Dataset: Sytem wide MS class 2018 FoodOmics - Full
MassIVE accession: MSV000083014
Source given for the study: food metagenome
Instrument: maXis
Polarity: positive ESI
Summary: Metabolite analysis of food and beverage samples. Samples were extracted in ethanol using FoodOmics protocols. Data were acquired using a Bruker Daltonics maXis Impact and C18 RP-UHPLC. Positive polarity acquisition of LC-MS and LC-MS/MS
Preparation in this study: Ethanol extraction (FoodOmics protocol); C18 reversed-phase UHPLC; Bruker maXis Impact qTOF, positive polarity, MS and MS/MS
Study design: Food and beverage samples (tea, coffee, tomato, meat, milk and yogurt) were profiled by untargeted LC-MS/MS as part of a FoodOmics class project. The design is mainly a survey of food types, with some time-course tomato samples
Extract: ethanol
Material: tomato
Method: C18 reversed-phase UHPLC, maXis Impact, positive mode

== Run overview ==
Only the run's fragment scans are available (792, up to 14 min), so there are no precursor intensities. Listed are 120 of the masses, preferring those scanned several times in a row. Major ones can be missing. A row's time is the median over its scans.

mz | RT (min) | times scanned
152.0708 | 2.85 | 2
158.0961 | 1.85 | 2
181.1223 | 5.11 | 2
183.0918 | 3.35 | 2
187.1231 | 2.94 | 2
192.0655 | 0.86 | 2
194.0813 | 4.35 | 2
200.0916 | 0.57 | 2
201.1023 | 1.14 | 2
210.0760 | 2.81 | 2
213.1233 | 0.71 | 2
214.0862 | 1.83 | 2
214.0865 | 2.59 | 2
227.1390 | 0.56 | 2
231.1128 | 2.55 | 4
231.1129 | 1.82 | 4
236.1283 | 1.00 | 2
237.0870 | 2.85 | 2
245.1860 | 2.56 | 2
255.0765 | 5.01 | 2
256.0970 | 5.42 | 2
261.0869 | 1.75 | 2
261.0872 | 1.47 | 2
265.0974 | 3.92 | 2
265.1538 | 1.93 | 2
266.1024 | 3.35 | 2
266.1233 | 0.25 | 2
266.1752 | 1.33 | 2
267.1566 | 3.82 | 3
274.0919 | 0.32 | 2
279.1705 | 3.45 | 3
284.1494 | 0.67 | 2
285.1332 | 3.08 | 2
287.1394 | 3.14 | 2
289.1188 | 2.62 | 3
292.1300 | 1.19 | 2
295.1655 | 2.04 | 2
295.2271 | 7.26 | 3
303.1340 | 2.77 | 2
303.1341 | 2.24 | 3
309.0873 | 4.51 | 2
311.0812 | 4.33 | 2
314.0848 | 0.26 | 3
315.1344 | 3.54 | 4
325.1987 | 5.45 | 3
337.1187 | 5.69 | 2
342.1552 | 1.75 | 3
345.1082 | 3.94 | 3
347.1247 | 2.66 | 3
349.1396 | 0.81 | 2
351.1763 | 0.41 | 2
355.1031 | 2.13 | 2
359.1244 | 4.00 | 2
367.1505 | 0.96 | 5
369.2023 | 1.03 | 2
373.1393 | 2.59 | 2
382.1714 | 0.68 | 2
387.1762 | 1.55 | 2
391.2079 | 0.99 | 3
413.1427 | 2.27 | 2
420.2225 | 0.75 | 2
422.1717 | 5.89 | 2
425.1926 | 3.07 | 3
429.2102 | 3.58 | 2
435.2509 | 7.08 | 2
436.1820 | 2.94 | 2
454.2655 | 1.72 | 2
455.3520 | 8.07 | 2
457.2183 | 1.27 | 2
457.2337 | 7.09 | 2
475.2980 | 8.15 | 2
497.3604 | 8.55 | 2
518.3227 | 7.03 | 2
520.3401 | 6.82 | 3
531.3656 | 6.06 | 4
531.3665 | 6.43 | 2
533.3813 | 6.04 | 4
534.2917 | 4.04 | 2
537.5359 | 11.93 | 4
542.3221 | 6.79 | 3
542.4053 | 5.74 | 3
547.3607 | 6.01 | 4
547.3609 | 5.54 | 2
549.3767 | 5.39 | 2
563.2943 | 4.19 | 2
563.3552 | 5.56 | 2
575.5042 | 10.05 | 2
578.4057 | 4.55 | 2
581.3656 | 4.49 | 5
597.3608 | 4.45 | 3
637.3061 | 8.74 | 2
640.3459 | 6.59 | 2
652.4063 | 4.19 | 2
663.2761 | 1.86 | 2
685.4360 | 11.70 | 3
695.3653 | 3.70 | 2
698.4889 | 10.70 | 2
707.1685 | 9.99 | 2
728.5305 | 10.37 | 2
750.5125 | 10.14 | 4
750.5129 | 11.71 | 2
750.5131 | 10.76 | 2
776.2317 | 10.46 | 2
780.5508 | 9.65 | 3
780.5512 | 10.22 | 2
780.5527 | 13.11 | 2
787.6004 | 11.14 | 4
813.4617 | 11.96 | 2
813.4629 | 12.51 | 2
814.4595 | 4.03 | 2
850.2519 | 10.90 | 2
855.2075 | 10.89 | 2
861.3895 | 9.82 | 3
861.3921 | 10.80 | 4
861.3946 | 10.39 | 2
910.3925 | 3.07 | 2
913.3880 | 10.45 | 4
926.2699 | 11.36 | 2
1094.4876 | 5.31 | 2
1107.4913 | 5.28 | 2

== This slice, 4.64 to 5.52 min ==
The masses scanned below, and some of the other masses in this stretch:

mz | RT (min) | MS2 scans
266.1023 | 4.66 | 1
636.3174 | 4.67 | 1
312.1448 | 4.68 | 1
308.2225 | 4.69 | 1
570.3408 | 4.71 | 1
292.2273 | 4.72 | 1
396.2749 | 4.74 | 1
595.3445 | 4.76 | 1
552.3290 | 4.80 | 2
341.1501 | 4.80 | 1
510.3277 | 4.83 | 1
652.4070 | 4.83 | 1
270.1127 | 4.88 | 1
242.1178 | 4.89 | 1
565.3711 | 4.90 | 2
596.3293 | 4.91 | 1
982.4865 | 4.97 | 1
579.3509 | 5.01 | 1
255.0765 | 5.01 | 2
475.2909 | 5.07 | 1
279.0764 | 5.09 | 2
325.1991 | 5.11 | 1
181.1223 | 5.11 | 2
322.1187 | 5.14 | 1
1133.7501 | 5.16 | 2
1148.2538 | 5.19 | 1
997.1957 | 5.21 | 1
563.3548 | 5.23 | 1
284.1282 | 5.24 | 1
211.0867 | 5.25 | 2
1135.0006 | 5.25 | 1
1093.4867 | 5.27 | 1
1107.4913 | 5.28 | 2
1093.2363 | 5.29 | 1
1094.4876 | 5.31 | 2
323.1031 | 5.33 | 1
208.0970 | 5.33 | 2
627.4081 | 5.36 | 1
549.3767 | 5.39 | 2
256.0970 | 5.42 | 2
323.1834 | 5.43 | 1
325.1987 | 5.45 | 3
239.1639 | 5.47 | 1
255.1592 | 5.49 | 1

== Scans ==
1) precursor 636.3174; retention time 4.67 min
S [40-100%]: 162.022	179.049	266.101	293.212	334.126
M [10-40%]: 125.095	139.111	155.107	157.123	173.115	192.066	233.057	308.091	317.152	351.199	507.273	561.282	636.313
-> Losses from the precursor: C5H7NO3 to 507.273. By mass alone: 157.123 C9H17O2+, 155.107 C9H15O2+. No confident formula. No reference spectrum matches.

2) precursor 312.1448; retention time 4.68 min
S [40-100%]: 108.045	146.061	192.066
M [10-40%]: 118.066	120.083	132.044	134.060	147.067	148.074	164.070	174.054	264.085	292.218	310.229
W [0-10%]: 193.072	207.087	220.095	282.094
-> Ion formula probably C15H22NO6+.
Possible structures for C15H21NO6 [M+H]+ (probability):
  COc1c(CO)c(OCC(O)C(C)(C)O)cc2c1CNC2=O (in silico), p=0.05
  CCOC(=O)C1=C(C)NC(C)=C(C(=O)OCC)C1CC(=O)O (in silico), p=0.04
  COCCOCCOCCn1c(O)c2c(c1O)C1C=CC2O1, p=0.04
  none of these, p=0.87
Peak assignments:
  108.045 C6H6NO+
  132.044 C8H6NO+ loss of C7H16O5
  134.060 C8H8NO+ loss of C7H14O5
  146.061 C9H8NO+ loss of C6H14O5
  164.070 C9H10NO2+ loss of C6H12O4
  192.066 C10H10NO3+ loss of C5H12O3
  207.087 C8H15O6+ loss of C7H7N
  264.085 C13H14NO5+

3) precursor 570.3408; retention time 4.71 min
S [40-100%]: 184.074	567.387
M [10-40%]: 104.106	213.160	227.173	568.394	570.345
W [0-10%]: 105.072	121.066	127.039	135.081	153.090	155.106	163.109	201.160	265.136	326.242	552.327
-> Ion formula probably C26H53NO10P+. Another ion of the same compound would help confirm this. Much of the strong signal is not assigned to this ion.

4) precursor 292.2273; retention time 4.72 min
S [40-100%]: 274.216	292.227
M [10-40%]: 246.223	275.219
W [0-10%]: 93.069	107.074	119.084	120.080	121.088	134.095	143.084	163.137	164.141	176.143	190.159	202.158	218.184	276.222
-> Ion formula probably C18H30NO2+. This spectrum alone may not be enough to confirm it.
Peak assignments:
  120.080 C8H10N+ loss of C10H20O2
  134.095 C9H12N+ loss of C9H18O2
  176.143 C12H18N+ loss of C6H12O2
  274.216 C18H28NO+ loss of H2O
  292.227 C18H30NO2+ (precursor)

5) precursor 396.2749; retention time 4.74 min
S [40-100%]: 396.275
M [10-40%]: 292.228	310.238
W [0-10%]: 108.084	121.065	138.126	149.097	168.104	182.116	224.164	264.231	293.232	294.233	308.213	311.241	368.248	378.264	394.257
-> Ion formula probably C22H38NO5+.
Peak assignments:
  264.231 C17H30NO+ loss of C5H8O4
  292.228 C18H30NO2+ loss of C4H8O3
  310.238 C18H32NO3+ loss of C4H6O2
  378.264 C22H36NO4+ loss of H2O
  396.275 C22H38NO5+ (precursor)

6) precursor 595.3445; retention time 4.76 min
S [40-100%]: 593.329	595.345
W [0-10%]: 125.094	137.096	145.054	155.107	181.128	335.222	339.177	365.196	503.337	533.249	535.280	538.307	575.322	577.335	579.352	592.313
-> Ion formula probably C28H53NO10P+. The selected precursor is its M+1 isotope peak.

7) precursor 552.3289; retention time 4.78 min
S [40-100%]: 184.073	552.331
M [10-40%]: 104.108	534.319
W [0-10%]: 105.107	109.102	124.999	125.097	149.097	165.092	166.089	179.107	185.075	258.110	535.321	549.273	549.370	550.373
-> A weak lead: LPC 18:2;O2, C26H50NO9P, [M+H]+.
Peak assignments:
  104.108 C5H14NO+
  124.999 C2H6O4P+
  184.073 C5H15NO4P+
  258.110 C8H21NO6P+
  534.319 C26H49NO8P+ loss of H2O
  552.331 C26H51NO9P+ (precursor)

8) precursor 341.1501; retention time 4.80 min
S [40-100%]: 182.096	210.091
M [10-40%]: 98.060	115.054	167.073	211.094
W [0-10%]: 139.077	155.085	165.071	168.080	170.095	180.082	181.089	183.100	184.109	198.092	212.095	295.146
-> Ion C19H21N2O4+, likely [M+H]+ of C19H20N2O4; structure open.
Peak assignments:
  98.060 C5H8NO+
  115.054 C9H7+
  155.085 C12H11+ loss of C7H10N2O4
  167.073 C12H9N+•
  170.095 C12H12N+ loss of C7H9NO4
  182.096 C13H12N+ loss of C6H9NO4
  210.091 C14H12NO+ loss of C5H9NO3

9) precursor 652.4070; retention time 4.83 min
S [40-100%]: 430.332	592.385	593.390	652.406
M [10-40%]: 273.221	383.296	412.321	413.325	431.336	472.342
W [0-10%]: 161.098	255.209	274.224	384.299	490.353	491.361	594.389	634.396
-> Ion C35H58NO10+, likely [M+H]+ of C35H57NO10; structure open.
Possible structures for C35H57NO10 [M+H]+ (probability):
  CC(=O)OC1CC(CO)CNC12OC1CC3C4CCC5CC(OC6OC(CO)C(O)C(O)C6O)CCC5(C)C4CCC3(C)C1C2C (in silico), p=0.15
  none of these, p=0.85
Peak assignments:
  255.209 C19H27+
  273.221 C19H29O+
  412.321 C27H42NO2+
  430.332 C27H44NO3+
  472.342 C29H46NO4+ loss of C6H12O6
  490.353 C29H48NO5+ loss of C6H10O5
  592.385 C33H54NO8+ loss of C2H4O2
  634.396 C35H56NO9+ loss of H2O
  652.406 C35H58NO10+ (precursor)

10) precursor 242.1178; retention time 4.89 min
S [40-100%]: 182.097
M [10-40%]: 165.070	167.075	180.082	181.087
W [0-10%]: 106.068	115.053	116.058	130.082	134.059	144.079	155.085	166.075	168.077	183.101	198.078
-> Losses from the precursor: C2H4O2 to 182.097. By mass alone: 165.070 C13H9+, 115.053 C9H7+. No confident formula. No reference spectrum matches.

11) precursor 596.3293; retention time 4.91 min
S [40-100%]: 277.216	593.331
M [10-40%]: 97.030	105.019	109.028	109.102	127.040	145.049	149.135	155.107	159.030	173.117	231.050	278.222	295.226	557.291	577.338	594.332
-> By mass alone: 173.117 C9H17O3+, 155.107 C9H15O2+. No confident formula. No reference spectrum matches.

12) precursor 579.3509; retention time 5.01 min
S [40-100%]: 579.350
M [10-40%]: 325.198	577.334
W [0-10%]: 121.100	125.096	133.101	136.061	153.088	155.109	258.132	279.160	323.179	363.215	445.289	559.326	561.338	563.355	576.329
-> Ion formula probably C30H52NaO9+. A better scan would help confirm this.

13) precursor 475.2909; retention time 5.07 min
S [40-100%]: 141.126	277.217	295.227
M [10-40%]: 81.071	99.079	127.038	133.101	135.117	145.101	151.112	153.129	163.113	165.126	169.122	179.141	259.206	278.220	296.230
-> Losses from the precursor: C6H12O6 to 295.227. By mass alone: 169.122 C10H17O2+, 151.112 C10H15O+, 145.101 C11H13+, 135.117 C10H15+, 133.101 C10H13+. No confident formula. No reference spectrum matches.

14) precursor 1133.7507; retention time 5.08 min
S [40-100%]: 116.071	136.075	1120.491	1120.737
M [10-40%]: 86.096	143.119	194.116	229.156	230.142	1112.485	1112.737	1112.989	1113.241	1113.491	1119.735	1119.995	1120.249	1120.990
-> By mass alone: 116.071 C5H10NO2+, 86.096 C5H12N+. Often a marker: 86.096 (leucine or isoleucine immonium); isomers are possible. No confident formula. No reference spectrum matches.

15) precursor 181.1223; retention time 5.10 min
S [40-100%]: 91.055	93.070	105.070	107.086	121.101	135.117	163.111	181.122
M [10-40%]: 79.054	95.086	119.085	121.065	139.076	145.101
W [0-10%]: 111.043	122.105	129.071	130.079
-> Likely Dihydroactinidiolide, CC1(C)CCCC2(C)OC(=O)C=C12 (C11H16O2, [M+H]+).
Possible structures for C11H16O2 [M+H]+ (probability):
  Dihydroactinidiolide, CC1(C)CCCC2(C)OC(=O)C=C12, p=0.81
  none of these, p=0.19
Peak assignments:
  79.054 C6H7+ loss of C5H10O2
  91.055 C7H7+ loss of C4H10O2
  93.070 C7H9+ loss of C4H8O2
  95.086 C7H11+ loss of C4H6O2
  105.070 C8H9+ loss of C3H8O2
  107.086 C8H11+ loss of C3H6O2
  111.043 C6H7O2+ loss of C5H10
  119.085 C9H11+ loss of C2H6O2
  121.065 C8H9O+ loss of C3H8O
  121.101 C9H13+ loss of C2H4O2
  135.117 C10H15+ loss of CH2O2
  139.076 C8H11O2+ loss of C3H6
  145.101 C11H13+ loss of 2 H2O
  163.111 C11H15O+ loss of H2O
  181.122 C11H17O2+ (precursor)

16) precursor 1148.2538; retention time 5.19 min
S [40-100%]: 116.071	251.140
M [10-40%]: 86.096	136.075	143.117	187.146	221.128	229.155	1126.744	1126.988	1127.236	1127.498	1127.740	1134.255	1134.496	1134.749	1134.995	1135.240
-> By mass alone: 116.071 C5H10NO2+, 86.096 C5H12N+. Often a marker: 86.096 (leucine or isoleucine immonium); isomers are possible. No confident formula. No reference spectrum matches.

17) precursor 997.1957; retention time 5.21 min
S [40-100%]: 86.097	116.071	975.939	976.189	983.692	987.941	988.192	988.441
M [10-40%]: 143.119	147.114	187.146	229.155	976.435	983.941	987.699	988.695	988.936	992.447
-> By mass alone: 116.071 C5H10NO2+. No confident formula. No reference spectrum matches.

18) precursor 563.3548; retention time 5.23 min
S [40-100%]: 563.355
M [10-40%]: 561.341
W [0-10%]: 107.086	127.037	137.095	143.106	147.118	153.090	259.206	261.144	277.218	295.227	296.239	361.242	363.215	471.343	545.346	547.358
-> Ion formula probably C30H52NaO8+.

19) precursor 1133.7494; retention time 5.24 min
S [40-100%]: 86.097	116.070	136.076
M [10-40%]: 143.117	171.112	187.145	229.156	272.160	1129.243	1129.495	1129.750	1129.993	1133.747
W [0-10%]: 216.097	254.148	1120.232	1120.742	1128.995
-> By mass alone: 136.076 C8H10NO+, 116.070 C5H10NO2+, 86.097 C5H12N+. Often a marker: 136.076 (tyrosine immonium), 86.097 (leucine or isoleucine immonium); isomers are possible. No confident formula. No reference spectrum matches.

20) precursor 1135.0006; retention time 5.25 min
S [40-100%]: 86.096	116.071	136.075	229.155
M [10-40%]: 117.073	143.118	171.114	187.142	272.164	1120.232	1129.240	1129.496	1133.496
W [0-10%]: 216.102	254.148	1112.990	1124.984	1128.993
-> By mass alone: 143.118 C7H15N2O+, 116.071 C5H10NO2+, 86.096 C5H12N+. Often a marker: 86.096 (leucine or isoleucine immonium); isomers are possible. No confident formula. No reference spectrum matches.

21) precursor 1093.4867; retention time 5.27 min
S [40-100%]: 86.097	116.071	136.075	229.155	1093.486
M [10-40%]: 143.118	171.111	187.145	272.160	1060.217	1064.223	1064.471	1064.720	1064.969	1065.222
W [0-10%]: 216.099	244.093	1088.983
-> By mass alone: 143.118 C7H15N2O+, 116.071 C5H10NO2+, 86.097 C5H12N+. Often a marker: 86.097 (leucine or isoleucine immonium); isomers are possible. No confident formula. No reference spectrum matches.

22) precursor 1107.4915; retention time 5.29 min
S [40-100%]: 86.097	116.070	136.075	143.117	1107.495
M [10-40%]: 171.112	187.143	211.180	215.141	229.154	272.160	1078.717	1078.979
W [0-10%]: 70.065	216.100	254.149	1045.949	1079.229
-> By mass alone: 116.070 C5H10NO2+, 86.097 C5H12N+, 70.065 C4H8N+. Often a marker: 86.097 (leucine or isoleucine immonium); isomers are possible. No confident formula. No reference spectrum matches.

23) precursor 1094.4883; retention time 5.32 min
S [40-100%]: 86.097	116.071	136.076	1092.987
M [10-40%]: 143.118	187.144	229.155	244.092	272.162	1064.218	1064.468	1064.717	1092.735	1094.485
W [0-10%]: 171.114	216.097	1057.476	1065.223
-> By mass alone: 143.118 C7H15N2O+, 136.076 C8H10NO+, 116.071 C5H10NO2+, 86.097 C5H12N+. Often a marker: 136.076 (tyrosine immonium), 86.097 (leucine or isoleucine immonium); isomers are possible. No confident formula. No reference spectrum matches.

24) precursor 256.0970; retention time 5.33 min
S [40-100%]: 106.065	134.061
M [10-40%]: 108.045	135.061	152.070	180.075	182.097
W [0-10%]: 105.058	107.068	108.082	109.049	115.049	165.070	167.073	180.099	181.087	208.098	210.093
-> Ion C15H14NO3+, likely [M+H]+ of C15H13NO3; structure open.
Peak assignments:
  106.065 C7H8N+ loss of C8H6O3
  108.045 C6H6NO+ loss of C9H8O2
  108.082 C7H10N+ loss of C8H4O3
  134.061 C8H8NO+ loss of C7H6O2
  152.070 C8H10NO2+ loss of C7H4O
  165.070 C13H9+ loss of C2H5NO3
  182.097 C13H12N+ loss of C2H2O3

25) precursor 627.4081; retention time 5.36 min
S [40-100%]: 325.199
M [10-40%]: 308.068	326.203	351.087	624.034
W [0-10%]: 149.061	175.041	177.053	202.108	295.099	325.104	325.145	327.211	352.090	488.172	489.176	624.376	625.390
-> Ion formula probably C32H60NaO10+.

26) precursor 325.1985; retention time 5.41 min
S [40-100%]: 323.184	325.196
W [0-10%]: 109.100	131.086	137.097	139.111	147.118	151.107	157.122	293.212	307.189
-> Ranked ion formulas (unconfirmed): C22H29S+, score 0.14. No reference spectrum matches.

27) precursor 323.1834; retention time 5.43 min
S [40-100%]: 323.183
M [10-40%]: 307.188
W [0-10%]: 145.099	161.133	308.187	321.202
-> Ion formula probably C16H28NaO5+.

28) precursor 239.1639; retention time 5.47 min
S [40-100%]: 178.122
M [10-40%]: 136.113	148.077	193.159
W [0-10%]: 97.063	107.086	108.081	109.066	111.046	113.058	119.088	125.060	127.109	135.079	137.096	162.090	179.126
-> Losses from the precursor: CH2O2 to 193.159. By mass alone: 125.060 C7H9O2+, 107.086 C8H11+. No confident formula. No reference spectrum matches.

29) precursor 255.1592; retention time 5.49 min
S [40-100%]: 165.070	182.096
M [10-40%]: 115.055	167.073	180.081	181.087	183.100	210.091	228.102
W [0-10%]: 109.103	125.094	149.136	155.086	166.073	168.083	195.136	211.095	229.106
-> Ion formula probably C14H23O4+. This spectrum alone may not be enough to confirm it. Much of the strong signal is not assigned to this ion.

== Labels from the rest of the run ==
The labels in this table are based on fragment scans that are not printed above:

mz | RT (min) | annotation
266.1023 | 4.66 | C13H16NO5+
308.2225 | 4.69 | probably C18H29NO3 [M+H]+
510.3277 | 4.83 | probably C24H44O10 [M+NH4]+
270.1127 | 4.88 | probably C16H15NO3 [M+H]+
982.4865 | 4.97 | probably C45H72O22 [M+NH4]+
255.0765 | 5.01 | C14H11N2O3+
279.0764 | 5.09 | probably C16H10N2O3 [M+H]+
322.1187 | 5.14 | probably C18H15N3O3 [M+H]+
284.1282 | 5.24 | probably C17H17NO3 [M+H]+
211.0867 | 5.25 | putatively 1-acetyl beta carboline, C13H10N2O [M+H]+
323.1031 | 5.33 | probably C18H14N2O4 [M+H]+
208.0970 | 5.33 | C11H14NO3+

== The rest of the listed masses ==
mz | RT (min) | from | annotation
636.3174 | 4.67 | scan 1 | no label
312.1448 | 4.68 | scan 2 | tentatively C15H22NO6+
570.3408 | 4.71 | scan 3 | tentatively C26H53NO10P+ (the spectrum may be mixed)
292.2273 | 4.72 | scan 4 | tentatively C18H30NO2+
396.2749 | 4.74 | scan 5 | tentatively C22H38NO5+
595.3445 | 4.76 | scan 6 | perhaps an isotope peak of C28H53NO10P+
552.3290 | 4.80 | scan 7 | tentatively LPC 18:2;O2, C26H50NO9P [M+H]+
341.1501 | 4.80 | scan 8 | probably C19H20N2O4 [M+H]+
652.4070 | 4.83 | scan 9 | probably C35H57NO10 [M+H]+
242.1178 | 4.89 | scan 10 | no label
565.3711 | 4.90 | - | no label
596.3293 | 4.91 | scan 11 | no label
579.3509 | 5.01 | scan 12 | tentatively C30H52NaO9+
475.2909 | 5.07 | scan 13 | no label
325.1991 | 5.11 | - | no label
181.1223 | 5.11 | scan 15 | likely Dihydroactinidiolide, C11H16O2 [M+H]+
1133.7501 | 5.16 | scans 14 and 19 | no label
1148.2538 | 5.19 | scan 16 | no label
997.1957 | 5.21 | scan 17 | no label
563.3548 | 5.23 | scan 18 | tentatively C30H52NaO8+
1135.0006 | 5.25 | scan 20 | no label
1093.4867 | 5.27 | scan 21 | no label
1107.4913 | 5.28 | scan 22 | no label
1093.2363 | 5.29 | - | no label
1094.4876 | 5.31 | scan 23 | no label
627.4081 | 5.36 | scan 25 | tentatively C32H60NaO10+
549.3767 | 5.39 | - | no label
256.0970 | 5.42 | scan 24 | probably C15H13NO3 [M+H]+
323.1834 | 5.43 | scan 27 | tentatively C16H28NaO5+
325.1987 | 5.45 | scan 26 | no label
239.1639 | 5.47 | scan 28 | no label
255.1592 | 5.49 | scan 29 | tentatively C14H23O4+ (the spectrum may be mixed)